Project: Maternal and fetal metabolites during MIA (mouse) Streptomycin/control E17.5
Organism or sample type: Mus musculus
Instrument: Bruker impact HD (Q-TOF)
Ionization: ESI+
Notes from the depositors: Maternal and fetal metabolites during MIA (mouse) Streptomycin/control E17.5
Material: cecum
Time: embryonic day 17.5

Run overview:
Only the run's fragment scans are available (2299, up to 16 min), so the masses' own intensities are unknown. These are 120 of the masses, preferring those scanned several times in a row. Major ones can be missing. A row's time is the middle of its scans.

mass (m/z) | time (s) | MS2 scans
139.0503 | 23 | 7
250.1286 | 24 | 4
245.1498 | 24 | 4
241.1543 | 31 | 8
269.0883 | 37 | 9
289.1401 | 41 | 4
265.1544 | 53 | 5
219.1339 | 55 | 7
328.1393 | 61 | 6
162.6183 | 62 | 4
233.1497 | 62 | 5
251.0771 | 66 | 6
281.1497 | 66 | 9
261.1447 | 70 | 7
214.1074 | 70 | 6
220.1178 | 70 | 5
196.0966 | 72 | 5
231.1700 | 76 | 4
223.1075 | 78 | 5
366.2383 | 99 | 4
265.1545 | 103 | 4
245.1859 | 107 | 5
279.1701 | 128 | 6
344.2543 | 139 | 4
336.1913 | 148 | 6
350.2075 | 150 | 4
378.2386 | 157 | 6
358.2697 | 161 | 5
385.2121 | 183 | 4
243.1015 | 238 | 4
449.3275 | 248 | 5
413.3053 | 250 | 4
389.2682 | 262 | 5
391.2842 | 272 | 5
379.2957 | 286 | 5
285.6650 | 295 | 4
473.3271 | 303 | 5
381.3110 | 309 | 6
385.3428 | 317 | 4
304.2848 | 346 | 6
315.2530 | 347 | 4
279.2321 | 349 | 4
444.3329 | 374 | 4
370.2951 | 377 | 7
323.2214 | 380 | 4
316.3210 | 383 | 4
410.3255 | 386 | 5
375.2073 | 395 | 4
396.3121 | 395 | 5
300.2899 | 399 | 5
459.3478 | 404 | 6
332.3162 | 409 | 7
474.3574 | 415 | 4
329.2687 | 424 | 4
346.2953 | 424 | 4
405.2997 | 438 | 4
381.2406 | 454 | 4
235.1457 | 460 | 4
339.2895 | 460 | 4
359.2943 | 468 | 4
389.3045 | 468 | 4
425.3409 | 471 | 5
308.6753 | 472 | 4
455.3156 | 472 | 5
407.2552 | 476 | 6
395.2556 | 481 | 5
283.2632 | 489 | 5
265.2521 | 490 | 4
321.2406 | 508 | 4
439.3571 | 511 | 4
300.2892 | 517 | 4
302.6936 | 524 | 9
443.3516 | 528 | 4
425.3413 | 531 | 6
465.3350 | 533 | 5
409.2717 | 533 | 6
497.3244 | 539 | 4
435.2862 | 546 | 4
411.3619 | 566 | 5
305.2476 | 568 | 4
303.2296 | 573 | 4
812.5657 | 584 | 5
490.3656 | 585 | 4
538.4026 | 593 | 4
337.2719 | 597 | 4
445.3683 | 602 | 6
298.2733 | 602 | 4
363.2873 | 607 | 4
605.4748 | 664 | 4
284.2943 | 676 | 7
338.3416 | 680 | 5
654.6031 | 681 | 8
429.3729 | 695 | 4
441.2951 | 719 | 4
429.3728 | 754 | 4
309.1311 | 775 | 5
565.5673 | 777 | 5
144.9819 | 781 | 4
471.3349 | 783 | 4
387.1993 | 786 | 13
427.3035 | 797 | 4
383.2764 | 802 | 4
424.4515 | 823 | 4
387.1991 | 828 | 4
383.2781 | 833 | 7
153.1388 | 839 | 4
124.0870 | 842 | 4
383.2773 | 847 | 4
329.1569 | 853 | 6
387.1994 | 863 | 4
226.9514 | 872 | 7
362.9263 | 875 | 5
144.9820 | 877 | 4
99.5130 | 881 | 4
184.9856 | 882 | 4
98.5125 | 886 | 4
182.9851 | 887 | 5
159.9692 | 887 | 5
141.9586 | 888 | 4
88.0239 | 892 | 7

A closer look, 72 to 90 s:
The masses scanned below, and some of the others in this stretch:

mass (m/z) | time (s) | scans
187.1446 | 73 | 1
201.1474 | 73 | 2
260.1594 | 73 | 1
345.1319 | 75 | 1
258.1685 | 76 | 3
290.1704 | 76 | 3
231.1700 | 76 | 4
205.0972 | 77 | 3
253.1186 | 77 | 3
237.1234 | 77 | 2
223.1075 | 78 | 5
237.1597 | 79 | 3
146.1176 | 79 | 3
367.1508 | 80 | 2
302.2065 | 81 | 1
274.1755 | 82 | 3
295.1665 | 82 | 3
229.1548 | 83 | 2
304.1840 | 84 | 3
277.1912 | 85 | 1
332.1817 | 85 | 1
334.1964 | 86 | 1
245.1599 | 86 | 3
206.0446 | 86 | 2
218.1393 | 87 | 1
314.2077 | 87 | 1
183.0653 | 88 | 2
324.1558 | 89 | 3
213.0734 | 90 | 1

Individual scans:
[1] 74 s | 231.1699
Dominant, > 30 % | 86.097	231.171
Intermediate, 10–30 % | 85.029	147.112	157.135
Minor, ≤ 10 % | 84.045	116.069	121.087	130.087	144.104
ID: Likely formula C11H22N2O3 ([M+H]+, ion C11H23N2O3+). Confidence 0.83. Class: Carboxylic acids and derivatives.
Annotated peaks: 231.171 = C11H23N2O3+ (precursor); 157.135 = C8H17N2O+ loss of C3H6O2; 147.112 = C6H15N2O2+ loss of C5H8O; 130.087 = C6H12NO2+; 121.087 = C5H13O3+; 86.097 = C5H12N+; 85.029 = C4H5O2+; 84.045 = C4H6NO+

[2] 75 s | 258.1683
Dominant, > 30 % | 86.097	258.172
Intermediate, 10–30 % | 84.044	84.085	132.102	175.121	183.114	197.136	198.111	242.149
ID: Ion formula probably C13H24NO4+. This spectrum alone may not be enough to confirm it. Confidence 0.60.
Annotated peaks: 258.172 = C13H24NO4+ (precursor); 132.102 = C6H14NO2+; 86.097 = C5H12N+; 84.044 = C4H6NO+

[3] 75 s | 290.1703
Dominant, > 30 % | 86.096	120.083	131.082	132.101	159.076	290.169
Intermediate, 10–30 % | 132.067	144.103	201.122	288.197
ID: Ion formula probably C12H24N3O5+. Confidence 0.58.
Annotated peaks: 290.169 = C12H24N3O5+ (precursor); 201.122 = C9H17N2O3+ loss of C3H7NO2; 159.076 = C6H11N2O3+; 144.103 = C7H14NO2+; 132.067 = C5H10NO3+; 131.082 = C5H11N2O2+; 86.096 = C5H12N+
Possible structures for C12H23N3O5 [M+H]+ (probability): Ser-Ala-Leu, CC(C)CC(NC(=O)C(C)NC(=O)C(N)CO)C(=O)O: 20%; Ala-Ser-Ile, CCC(C)C(NC(=O)C(CO)NC(=O)C(C)N)C(=O)O: 5%; Ser-Ala-Ile, CCC(C)C(NC(=O)C(C)NC(=O)C(N)CO)C(=O)O: 4%; something else: 71%

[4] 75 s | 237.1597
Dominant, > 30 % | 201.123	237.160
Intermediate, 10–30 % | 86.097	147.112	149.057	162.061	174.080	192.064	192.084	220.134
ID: Ion formula probably C13H21N2O2+.

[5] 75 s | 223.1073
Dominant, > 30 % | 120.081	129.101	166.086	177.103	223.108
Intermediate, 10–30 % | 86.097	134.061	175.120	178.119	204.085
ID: Tentatively Glycyl-phenylalanine, NCC(=O)NC(Cc1ccccc1)C(=O)O or a related isomer (C11H14N2O3, [M+H]+). Confidence 0.57.
Annotated peaks: 223.108 = C11H15N2O3+ (precursor); 177.103 = C10H13N2O+ loss of CH2O2; 166.086 = C9H12NO2+ loss of C2H3NO; 134.061 = C8H8NO+ loss of C3H7NO2; 120.081 = C8H10N+; 86.097 = C5H12N+

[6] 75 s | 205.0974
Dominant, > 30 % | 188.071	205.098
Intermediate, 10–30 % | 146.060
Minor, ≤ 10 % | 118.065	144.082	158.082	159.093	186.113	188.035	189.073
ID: [M+H]+, C11H12N2O2, NC(Cc1c[nH]c2ccccc12)C(=O)O, Tryptophan [level 2] The isomer O=C(O)CNCc1c[nH]c2ccccc12 fits about as well.
Annotated peaks: 205.098 = C11H13N2O2+ (precursor); 188.071 = C11H10NO2+ loss of NH3; 159.093 = C10H11N2+ loss of CH2O2; 146.060 = C9H8NO+ loss of C2H5NO; 144.082 = C10H10N+ loss of CH3NO2; 118.065 = C8H8N+ loss of C3H5NO2

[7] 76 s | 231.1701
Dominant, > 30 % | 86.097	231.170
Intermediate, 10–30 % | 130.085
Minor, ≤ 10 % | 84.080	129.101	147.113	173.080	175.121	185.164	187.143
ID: Likely formula C11H22N2O3 ([M+H]+, ion C11H23N2O3+). Confidence 0.94.
Annotated peaks: 231.170 = C11H23N2O3+ (precursor); 187.143 = C9H19N2O2+ loss of C2H4O; 185.164 = C10H21N2O+ loss of CH2O2; 147.113 = C6H15N2O2+ loss of C5H8O; 86.097 = C5H12N+; 84.080 = C5H10N+
Possible structures for C11H22N2O3 [M+H]+ (probability): CCCCNCC(=O)NC(C(=O)O)C(C)C: 6%; Leucylvaline, CC(C)CC(N)C(=O)NC(C(=O)O)C(C)C: 4%; something else: 90%

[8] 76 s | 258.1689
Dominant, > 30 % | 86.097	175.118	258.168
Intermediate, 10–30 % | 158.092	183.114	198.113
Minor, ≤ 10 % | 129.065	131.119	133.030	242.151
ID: Ion formula probably C13H24NO4+. This spectrum alone may not be enough to confirm it. Confidence 0.78.
Annotated peaks: 258.168 = C13H24NO4+ (precursor); 198.113 = C10H16NO3+ loss of C3H8O; 86.097 = C5H12N+
Possible structures for C13H23NO4 [M+H]+ (probability): 4-oxo-4-(2,2,6,6-tetramethylpiperidin-4-yl)oxybutanoic acid, CC1(C)CC(OC(=O)CCC(=O)O)CC(C)(C)N1: 30%; something else: 70%

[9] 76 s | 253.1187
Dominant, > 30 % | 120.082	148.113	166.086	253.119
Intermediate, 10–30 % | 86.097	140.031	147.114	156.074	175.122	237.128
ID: Ion formula probably C12H17N2O4+. Confidence 0.86.
Annotated peaks: 253.119 = C12H17N2O4+ (precursor); 175.122 = C11H15N2+ loss of CH2O4; 166.086 = C9H12NO2+ loss of C3H5NO2; 148.113 = C10H14N+; 120.082 = C8H10N+; 86.097 = C5H12N+
Possible structures for C12H16N2O4 [M+H]+ (probability): Ser-phe, NC(CO)C(=O)NC(Cc1ccccc1)C(=O)O: 17%; something else: 83%

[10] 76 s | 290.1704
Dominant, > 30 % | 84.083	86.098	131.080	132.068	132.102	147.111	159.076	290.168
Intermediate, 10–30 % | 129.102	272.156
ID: By mass alone: 131.080 C5H11N2O2+, 86.098 C5H12N+. Often a marker: 86.098 (leucine or isoleucine immonium); isomers are possible.

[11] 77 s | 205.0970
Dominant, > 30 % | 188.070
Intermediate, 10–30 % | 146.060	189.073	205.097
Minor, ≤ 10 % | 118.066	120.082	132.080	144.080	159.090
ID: Putatively Tryptophan (C11H12N2O2, [M+H]+): NC(Cc1c[nH]c2ccccc12)C(=O)O Alternative with the same formula: O=C(O)CNCc1c[nH]c2ccccc12.
Annotated peaks: 205.097 = C11H13N2O2+ (precursor); 188.070 = C11H10NO2+ loss of NH3; 159.090 = C10H11N2+ loss of CH2O2; 146.060 = C9H8NO+ loss of C2H5NO; 144.080 = C10H10N+ loss of CH3NO2; 132.080 = C9H10N+ loss of C2H3NO2; 118.066 = C8H8N+ loss of C3H5NO2

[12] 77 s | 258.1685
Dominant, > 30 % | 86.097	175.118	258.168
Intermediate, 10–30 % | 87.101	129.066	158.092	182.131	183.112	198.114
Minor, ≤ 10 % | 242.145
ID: Ion formula probably C13H24NO4+. This spectrum alone may not be enough to confirm it.

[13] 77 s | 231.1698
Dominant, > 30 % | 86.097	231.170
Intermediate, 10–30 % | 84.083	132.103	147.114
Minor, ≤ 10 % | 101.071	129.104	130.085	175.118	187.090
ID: Likely formula C11H22N2O3 ([M+H]+, ion C11H23N2O3+). Confidence 0.84.
Annotated peaks: 231.170 = C11H23N2O3+ (precursor); 147.114 = C6H15N2O2+ loss of C5H8O; 101.071 = C4H9N2O+; 86.097 = C5H12N+

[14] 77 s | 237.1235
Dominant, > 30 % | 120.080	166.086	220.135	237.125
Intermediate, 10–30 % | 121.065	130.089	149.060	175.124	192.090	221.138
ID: Likely formula C12H16N2O3 ([M+H]+, ion C12H17N2O3+). Confidence 0.84. Class: Carboxylic acids and derivatives.
Annotated peaks: 237.125 = C12H17N2O3+ (precursor); 175.124 = C11H15N2+ loss of CH2O3; 166.086 = C9H12NO2+ loss of C3H5NO; 149.060 = C9H9O2+ loss of C3H8N2O; 121.065 = C8H9O+; 120.080 = C8H10N+
Possible structures for C12H16N2O3 [M+H]+ (probability): Ala-phe, CC(N)C(=O)NC(Cc1ccccc1)C(=O)O: 20%; beta-Ala-Phe, NCCC(=O)NC(Cc1ccccc1)C(=O)O: 15%; something else: 65%

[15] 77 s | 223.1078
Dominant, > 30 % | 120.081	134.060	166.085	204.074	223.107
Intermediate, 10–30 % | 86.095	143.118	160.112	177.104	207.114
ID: Tentatively Glycyl-phenylalanine, NCC(=O)NC(Cc1ccccc1)C(=O)O or a related isomer (C11H14N2O3, [M+H]+). Confidence 0.57.
Annotated peaks: 223.107 = C11H15N2O3+ (precursor); 166.085 = C9H12NO2+ loss of C2H3NO; 134.060 = C8H8NO+ loss of C3H7NO2; 120.081 = C8H10N+; 86.095 = C5H12N+

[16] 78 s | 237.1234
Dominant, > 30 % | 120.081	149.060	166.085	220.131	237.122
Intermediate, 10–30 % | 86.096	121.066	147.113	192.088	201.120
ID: Likely formula C12H16N2O3 ([M+H]+, ion C12H17N2O3+). Confidence 0.84.
Annotated peaks: 237.122 = C12H17N2O3+ (precursor); 166.085 = C9H12NO2+ loss of C3H5NO; 149.060 = C9H9O2+ loss of C3H8N2O; 121.066 = C8H9O+; 120.081 = C8H10N+; 86.096 = C5H12N+
Possible structures for C12H16N2O3 [M+H]+ (probability): Ala-phe, CC(N)C(=O)NC(Cc1ccccc1)C(=O)O: 14%; beta-Ala-Phe, NCCC(=O)NC(Cc1ccccc1)C(=O)O: 11%; something else: 75%

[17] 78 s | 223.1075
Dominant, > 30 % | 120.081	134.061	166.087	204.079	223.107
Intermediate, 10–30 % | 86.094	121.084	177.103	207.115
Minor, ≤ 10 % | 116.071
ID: Tentatively Glycyl-phenylalanine, NCC(=O)NC(Cc1ccccc1)C(=O)O or a related isomer (C11H14N2O3, [M+H]+). Confidence 0.57.
Annotated peaks: 223.107 = C11H15N2O3+ (precursor); 177.103 = C10H13N2O+ loss of CH2O2; 166.087 = C9H12NO2+ loss of C2H3NO; 134.061 = C8H8NO+ loss of C3H7NO2; 120.081 = C8H10N+; 116.071 = C5H10NO2+

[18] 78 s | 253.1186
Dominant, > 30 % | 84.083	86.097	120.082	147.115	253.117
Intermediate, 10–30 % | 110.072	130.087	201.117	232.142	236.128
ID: Ion formula probably C12H17N2O4+.

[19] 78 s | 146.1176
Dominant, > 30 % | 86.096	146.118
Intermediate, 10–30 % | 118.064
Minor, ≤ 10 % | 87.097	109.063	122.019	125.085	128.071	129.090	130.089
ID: Tentative formulas, best first: C7H16NO2+, score 0.62. Top candidate: [M+H]+ of C7H15NO2. Under C7H16NO2+: assigned ions: 129.090 C7H13O2+, 86.096 C5H12N+. Neutral losses: C2H4O2 to 86.096.

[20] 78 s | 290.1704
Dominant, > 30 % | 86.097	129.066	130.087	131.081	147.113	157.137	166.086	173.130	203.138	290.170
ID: Tentative formulas, best first: C12H24N3O5+, score 0.24. By mass alone: 130.087 C6H12NO2+, 86.097 C5H12N+. Often a marker: 86.097 (leucine or isoleucine immonium); isomers are possible.

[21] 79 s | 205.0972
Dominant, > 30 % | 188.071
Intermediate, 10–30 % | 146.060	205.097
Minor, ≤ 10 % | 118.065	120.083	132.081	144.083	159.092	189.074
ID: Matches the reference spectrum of Tryptophan. Formula C11H12N2O2, ion [M+H]+, structure c12ccccc1[nH]cc2CC(N)C(=O)O. The isomer O=C(O)CNCc1c[nH]c2ccccc12 fits about as well.
Annotated peaks: 205.097 = C11H13N2O2+ (precursor); 188.071 = C11H10NO2+ loss of NH3; 159.092 = C10H11N2+ loss of CH2O2; 146.060 = C9H8NO+ loss of C2H5NO; 132.081 = C9H10N+ loss of C2H3NO2; 118.065 = C8H8N+ loss of C3H5NO2

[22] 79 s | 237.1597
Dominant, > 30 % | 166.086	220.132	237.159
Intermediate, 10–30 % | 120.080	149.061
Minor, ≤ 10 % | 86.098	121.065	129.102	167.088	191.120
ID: Likely formula C13H20N2O2 ([M+H]+, ion C13H21N2O2+). Confidence 0.84.
Annotated peaks: 237.159 = C13H21N2O2+ (precursor); 220.132 = C13H18NO2+ loss of NH3; 166.086 = C9H12NO2+ loss of C4H9N; 149.061 = C9H9O2+ loss of C4H12N2; 129.102 = C6H13N2O+; 121.065 = C8H9O+; 120.080 = C8H10N+
Possible structures for C13H20N2O2 [M+H]+ (probability): N-(4-aminobutyl)-3-(2-hydroxyphenyl)propanamide, NCCCCNC(=O)CCc1ccccc1O: 31%; N-(4-aminobutyl)-3-(4-hydroxyphenyl)propanimidic acid, NCCCCNC(=O)CCc1ccc(O)cc1: 9%; something else: 60%

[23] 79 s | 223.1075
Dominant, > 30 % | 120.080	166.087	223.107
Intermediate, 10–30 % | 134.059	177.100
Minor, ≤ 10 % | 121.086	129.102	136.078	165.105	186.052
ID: Tentatively Glycyl-phenylalanine, NCC(=O)NC(Cc1ccccc1)C(=O)O or a related isomer (C11H14N2O3, [M+H]+). A better scan would help confirm this. Confidence 0.53.
Annotated peaks: 223.107 = C11H15N2O3+ (precursor); 166.087 = C9H12NO2+ loss of C2H3NO; 120.080 = C8H10N+

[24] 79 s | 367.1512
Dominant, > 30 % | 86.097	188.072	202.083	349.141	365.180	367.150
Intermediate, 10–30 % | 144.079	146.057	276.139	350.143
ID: Ion formula probably C17H23N2O7+. This spectrum alone may not be enough to confirm it. Confidence 0.62.
Annotated peaks: 367.150 = C17H23N2O7+ (precursor); 349.141 = C17H21N2O6+ loss of H2O; 188.072 = C11H10NO2+; 86.097 = C5H12N+

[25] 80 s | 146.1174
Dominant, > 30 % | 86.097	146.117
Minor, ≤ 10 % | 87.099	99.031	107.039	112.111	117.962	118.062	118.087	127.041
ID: Tentative formulas, best first: C7H16NO2+, score 0.39. Neutral losses: C2H4O2 to 86.097. By mass alone: 86.097 C5H12N+. Often a marker: 86.097 (leucine or isoleucine immonium); isomers are possible.

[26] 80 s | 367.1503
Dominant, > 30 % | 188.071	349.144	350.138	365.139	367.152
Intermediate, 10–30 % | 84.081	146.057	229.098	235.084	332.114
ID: Neutral losses: H2O + NH3 to 332.114. By mass alone: 84.081 C5H10N+. Often a marker: 84.081 (lysine or pipecolate immonium); isomers are possible.

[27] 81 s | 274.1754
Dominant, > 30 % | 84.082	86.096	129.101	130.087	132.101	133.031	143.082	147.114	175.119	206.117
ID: Likely formula C12H23N3O4 ([M+H]+, ion C12H24N3O4+). Confidence 0.80.
Annotated peaks: 147.114 = C6H15N2O2+; 143.082 = C6H11N2O2+; 132.101 = C6H14NO2+; 130.087 = C6H12NO2+; 129.101 = C6H13N2O+; 86.096 = C5H12N+
Possible structures for C12H23N3O4 [M+H]+ (probability): Ala-Ala-Leu, CC(C)CC(NC(=O)C(C)NC(=O)C(C)N)C(=O)O: 15%; Ala-Ala-Ile, CCC(C)C(NC(=O)C(C)NC(=O)C(C)N)C(=O)O: 7%; something else: 78%

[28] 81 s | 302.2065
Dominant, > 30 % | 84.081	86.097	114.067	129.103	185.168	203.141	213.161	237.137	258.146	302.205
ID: By mass alone: 129.103 C6H13N2O+, 86.097 C5H12N+, 84.081 C5H10N+. Often a marker: 86.097 (leucine or isoleucine immonium), 84.081 (lysine or pipecolate immonium); isomers are possible.

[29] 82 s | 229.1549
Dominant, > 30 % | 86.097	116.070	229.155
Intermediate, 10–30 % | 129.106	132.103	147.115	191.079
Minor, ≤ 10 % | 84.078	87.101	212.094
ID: Likely formula C11H20N2O3 ([M+H]+, ion C11H21N2O3+). Confidence 0.92.
Annotated peaks: 229.155 = C11H21N2O3+ (precursor); 132.103 = C6H14NO2+ loss of C5H7NO; 116.070 = C5H10NO2+; 86.097 = C5H12N+

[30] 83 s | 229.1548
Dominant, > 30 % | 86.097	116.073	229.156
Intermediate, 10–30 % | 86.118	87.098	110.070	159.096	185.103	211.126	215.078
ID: Likely formula C11H20N2O3 ([M+H]+, ion C11H21N2O3+).

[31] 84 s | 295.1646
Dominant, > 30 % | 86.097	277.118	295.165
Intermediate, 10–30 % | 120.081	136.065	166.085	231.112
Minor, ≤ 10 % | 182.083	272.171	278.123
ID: Likely H-Leu-Tyr-OH, CC(C)CC(N)C(=O)NC(Cc1ccc(O)cc1)C(=O)O or a close isomer (C15H22N2O4, [M+H]+). Confidence 0.78. Class: Carboxylic acids and derivatives.
Annotated peaks: 295.165 = C15H23N2O4+ (precursor); 231.112 = C13H15N2O2+; 182.083 = C9H12NO3+; 166.085 = C9H12NO2+; 120.081 = C8H10N+; 86.097 = C5H12N+
Possible structures for C15H22N2O4 [M+H]+ (probability): H-Leu-Tyr-OH, CC(C)CC(N)C(=O)NC(Cc1ccc(O)cc1)C(=O)O: 20%; Ile-Tyr, CCC(C)C(N)C(=O)NC(Cc1ccc(O)cc1)C(=O)O: 10%; something else: 70%

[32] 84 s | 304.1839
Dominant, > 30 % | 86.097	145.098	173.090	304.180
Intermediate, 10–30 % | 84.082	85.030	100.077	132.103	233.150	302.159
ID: By mass alone: 132.103 C6H14NO2+, 100.077 C5H10NO+, 86.097 C5H12N+, 85.030 C4H5O2+, 84.082 C5H10N+. Often a marker: 86.097 (leucine or isoleucine immonium), 84.082 (lysine or pipecolate immonium); isomers are possible.

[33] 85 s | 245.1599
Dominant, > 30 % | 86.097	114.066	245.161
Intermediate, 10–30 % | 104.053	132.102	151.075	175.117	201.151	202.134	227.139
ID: Likely formula C10H20N4O3 ([M+H]+, ion C10H21N4O3+). Confidence 0.83. Class: Carboxylic acids and derivatives. A better scan would help confirm this.
Annotated peaks: 245.161 = C10H21N4O3+ (precursor); 132.102 = C6H14NO2+; 114.066 = C4H8N3O+; 86.097 = C5H12N+

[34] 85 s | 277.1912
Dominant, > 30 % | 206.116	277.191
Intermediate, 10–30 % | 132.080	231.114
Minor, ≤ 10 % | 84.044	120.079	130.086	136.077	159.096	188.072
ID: Ion formula probably C16H25N2O2+. Confidence 0.58.
Annotated peaks: 277.191 = C16H25N2O2+ (precursor); 206.116 = C12H16NO2+ loss of C4H9N; 136.077 = C8H10NO+; 132.080 = C9H10N+; 130.086 = C6H12NO2+; 84.044 = C4H6NO+

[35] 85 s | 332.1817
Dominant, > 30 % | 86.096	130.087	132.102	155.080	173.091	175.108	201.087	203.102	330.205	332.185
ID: Ion formula probably C14H26N3O6+. Confidence 0.87.
Annotated peaks: 332.185 = C14H26N3O6+ (precursor); 203.102 = C8H15N2O4+; 201.087 = C8H13N2O4+; 175.108 = C7H15N2O3+; 132.102 = C6H14NO2+; 130.087 = C6H12NO2+; 86.096 = C5H12N+
Possible structures for C14H25N3O6 [M+H]+ (probability): Glu-Ala-Leu, CC(C)CC(NC(=O)C(C)NC(=O)C(N)CCC(=O)O)C(=O)O: 10%; Ala-Glu-Ile, CCC(C)C(NC(=O)C(CCC(=O)O)NC(=O)C(C)N)C(=O)O: 4%; Glu-Ala-Ile, CCC(C)C(NC(=O)C(C)NC(=O)C(N)CCC(=O)O)C(=O)O: 4%; something else: 82%

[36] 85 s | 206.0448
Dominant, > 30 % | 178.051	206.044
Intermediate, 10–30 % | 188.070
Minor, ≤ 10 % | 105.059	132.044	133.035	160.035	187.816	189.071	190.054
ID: Likely formula C10H7NO4 ([M+H]+, ion C10H8NO4+). Confidence 0.91.
Annotated peaks: 206.044 = C10H8NO4+ (precursor); 178.051 = C9H8NO3+ loss of CO; 132.044 = C8H6NO+ loss of C2H2O3
Possible structures for C10H7NO4 [M+H]+ (probability): xanthurenic acid, O=C(O)c1cc(O)c2cccc(O)c2n1: 25%; 6-hydroxykynurenic acid, O=C(O)c1cc(=O)c2cc(O)ccc2[nH]1: 5%; something else: 70%

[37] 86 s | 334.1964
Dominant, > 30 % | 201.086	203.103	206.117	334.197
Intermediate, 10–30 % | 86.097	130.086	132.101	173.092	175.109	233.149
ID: Tentative formulas, best first: C14H28N3O6+, score 0.73. Top candidate: [M+H]+ of C14H27N3O6. Under C14H28N3O6+: assigned product ions: 233.149 C10H21N2O4+, 206.117 C12H16NO2+, 203.103 C8H15N2O4+, 201.086 C8H13N2O4+, 175.109 C7H15N2O3+, 173.092 C7H13N2O3+, 132.101 C6H14NO2+, 130.086 C6H12NO2+, 86.097 C5H12N+.

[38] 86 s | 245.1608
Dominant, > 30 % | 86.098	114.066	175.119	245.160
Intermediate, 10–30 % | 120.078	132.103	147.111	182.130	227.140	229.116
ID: Likely formula C10H20N4O3 ([M+H]+, ion C10H21N4O3+). A better scan would help confirm this. Confidence 0.89.
Annotated peaks: 245.160 = C10H21N4O3+ (precursor); 182.130 = C9H16N3O+ loss of CH5NO2; 175.119 = C6H15N4O2+ loss of C4H6O; 132.103 = C6H14NO2+; 114.066 = C4H8N3O+; 86.098 = C5H12N+

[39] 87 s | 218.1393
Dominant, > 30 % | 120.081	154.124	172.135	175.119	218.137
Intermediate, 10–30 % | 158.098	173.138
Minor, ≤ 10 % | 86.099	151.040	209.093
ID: Composition C10H20NO4+; not identified further.

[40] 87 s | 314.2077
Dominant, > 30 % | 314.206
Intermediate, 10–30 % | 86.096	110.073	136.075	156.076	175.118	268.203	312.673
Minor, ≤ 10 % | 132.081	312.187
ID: Ion formula probably C15H28N3O4+. Confidence 0.60.
Annotated peaks: 314.206 = C15H28N3O4+ (precursor); 268.203 = C14H26N3O2+ loss of CH2O2; 156.076 = C6H10N3O2+; 136.075 = C8H10NO+; 132.081 = C9H10N+; 86.096 = C5H12N+

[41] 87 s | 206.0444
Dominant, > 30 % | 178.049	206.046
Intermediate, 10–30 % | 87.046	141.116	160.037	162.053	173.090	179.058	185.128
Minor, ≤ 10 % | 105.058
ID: Likely formula C10H7NO4 ([M+H]+, ion C10H8NO4+).

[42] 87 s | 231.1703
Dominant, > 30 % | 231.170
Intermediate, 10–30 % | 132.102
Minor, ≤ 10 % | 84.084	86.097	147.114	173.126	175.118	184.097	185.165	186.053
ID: Likely formula C11H22N2O3 ([M+H]+, ion C11H23N2O3+). Confidence 0.96. Class: Carboxylic acids and derivatives.
Annotated peaks: 231.170 = C11H23N2O3+ (precursor); 185.165 = C10H21N2O+ loss of CH2O2; 132.102 = C6H14NO2+ loss of C5H9NO; 86.097 = C5H12N+

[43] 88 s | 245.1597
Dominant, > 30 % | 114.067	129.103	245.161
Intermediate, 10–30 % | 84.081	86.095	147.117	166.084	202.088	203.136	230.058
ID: Ion formula probably C10H21N4O3+. A better scan would help confirm this.

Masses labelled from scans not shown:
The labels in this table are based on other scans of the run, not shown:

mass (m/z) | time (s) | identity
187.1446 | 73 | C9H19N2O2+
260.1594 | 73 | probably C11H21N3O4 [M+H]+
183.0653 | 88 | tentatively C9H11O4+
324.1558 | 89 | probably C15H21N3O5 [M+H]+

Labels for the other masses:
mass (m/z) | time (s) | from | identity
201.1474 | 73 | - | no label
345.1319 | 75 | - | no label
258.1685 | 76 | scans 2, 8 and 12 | tentatively C13H24NO4+
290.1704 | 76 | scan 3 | tentatively C12H24N3O5+
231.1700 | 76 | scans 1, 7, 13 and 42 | probably C11H22N2O3 [M+H]+
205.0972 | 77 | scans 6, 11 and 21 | putatively Tryptophan or an isomer, C11H12N2O2 [M+H]+
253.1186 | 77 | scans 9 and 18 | tentatively C12H17N2O4+
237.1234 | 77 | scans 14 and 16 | probably C12H16N2O3 [M+H]+
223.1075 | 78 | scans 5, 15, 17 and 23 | tentatively Glycyl-phenylalanine or an isomer, C11H14N2O3 [M+H]+
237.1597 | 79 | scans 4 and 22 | probably C13H20N2O2 [M+H]+
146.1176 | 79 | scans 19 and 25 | no label
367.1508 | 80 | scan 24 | tentatively C17H23N2O7+
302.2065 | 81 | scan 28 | no label
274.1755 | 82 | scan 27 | probably C12H23N3O4 [M+H]+
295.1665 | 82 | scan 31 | likely H-Leu-Tyr-OH or an isomer, C15H22N2O4 [M+H]+
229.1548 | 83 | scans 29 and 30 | probably C11H20N2O3 [M+H]+
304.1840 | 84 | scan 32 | no label
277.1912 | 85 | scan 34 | tentatively C16H25N2O2+
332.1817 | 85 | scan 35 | tentatively C14H26N3O6+
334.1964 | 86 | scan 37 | no label
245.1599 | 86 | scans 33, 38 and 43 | probably C10H20N4O3 [M+H]+
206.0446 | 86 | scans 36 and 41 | probably C10H7NO4 [M+H]+
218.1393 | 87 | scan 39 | probably C10H20NO4+
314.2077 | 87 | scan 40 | tentatively C15H28N3O4+
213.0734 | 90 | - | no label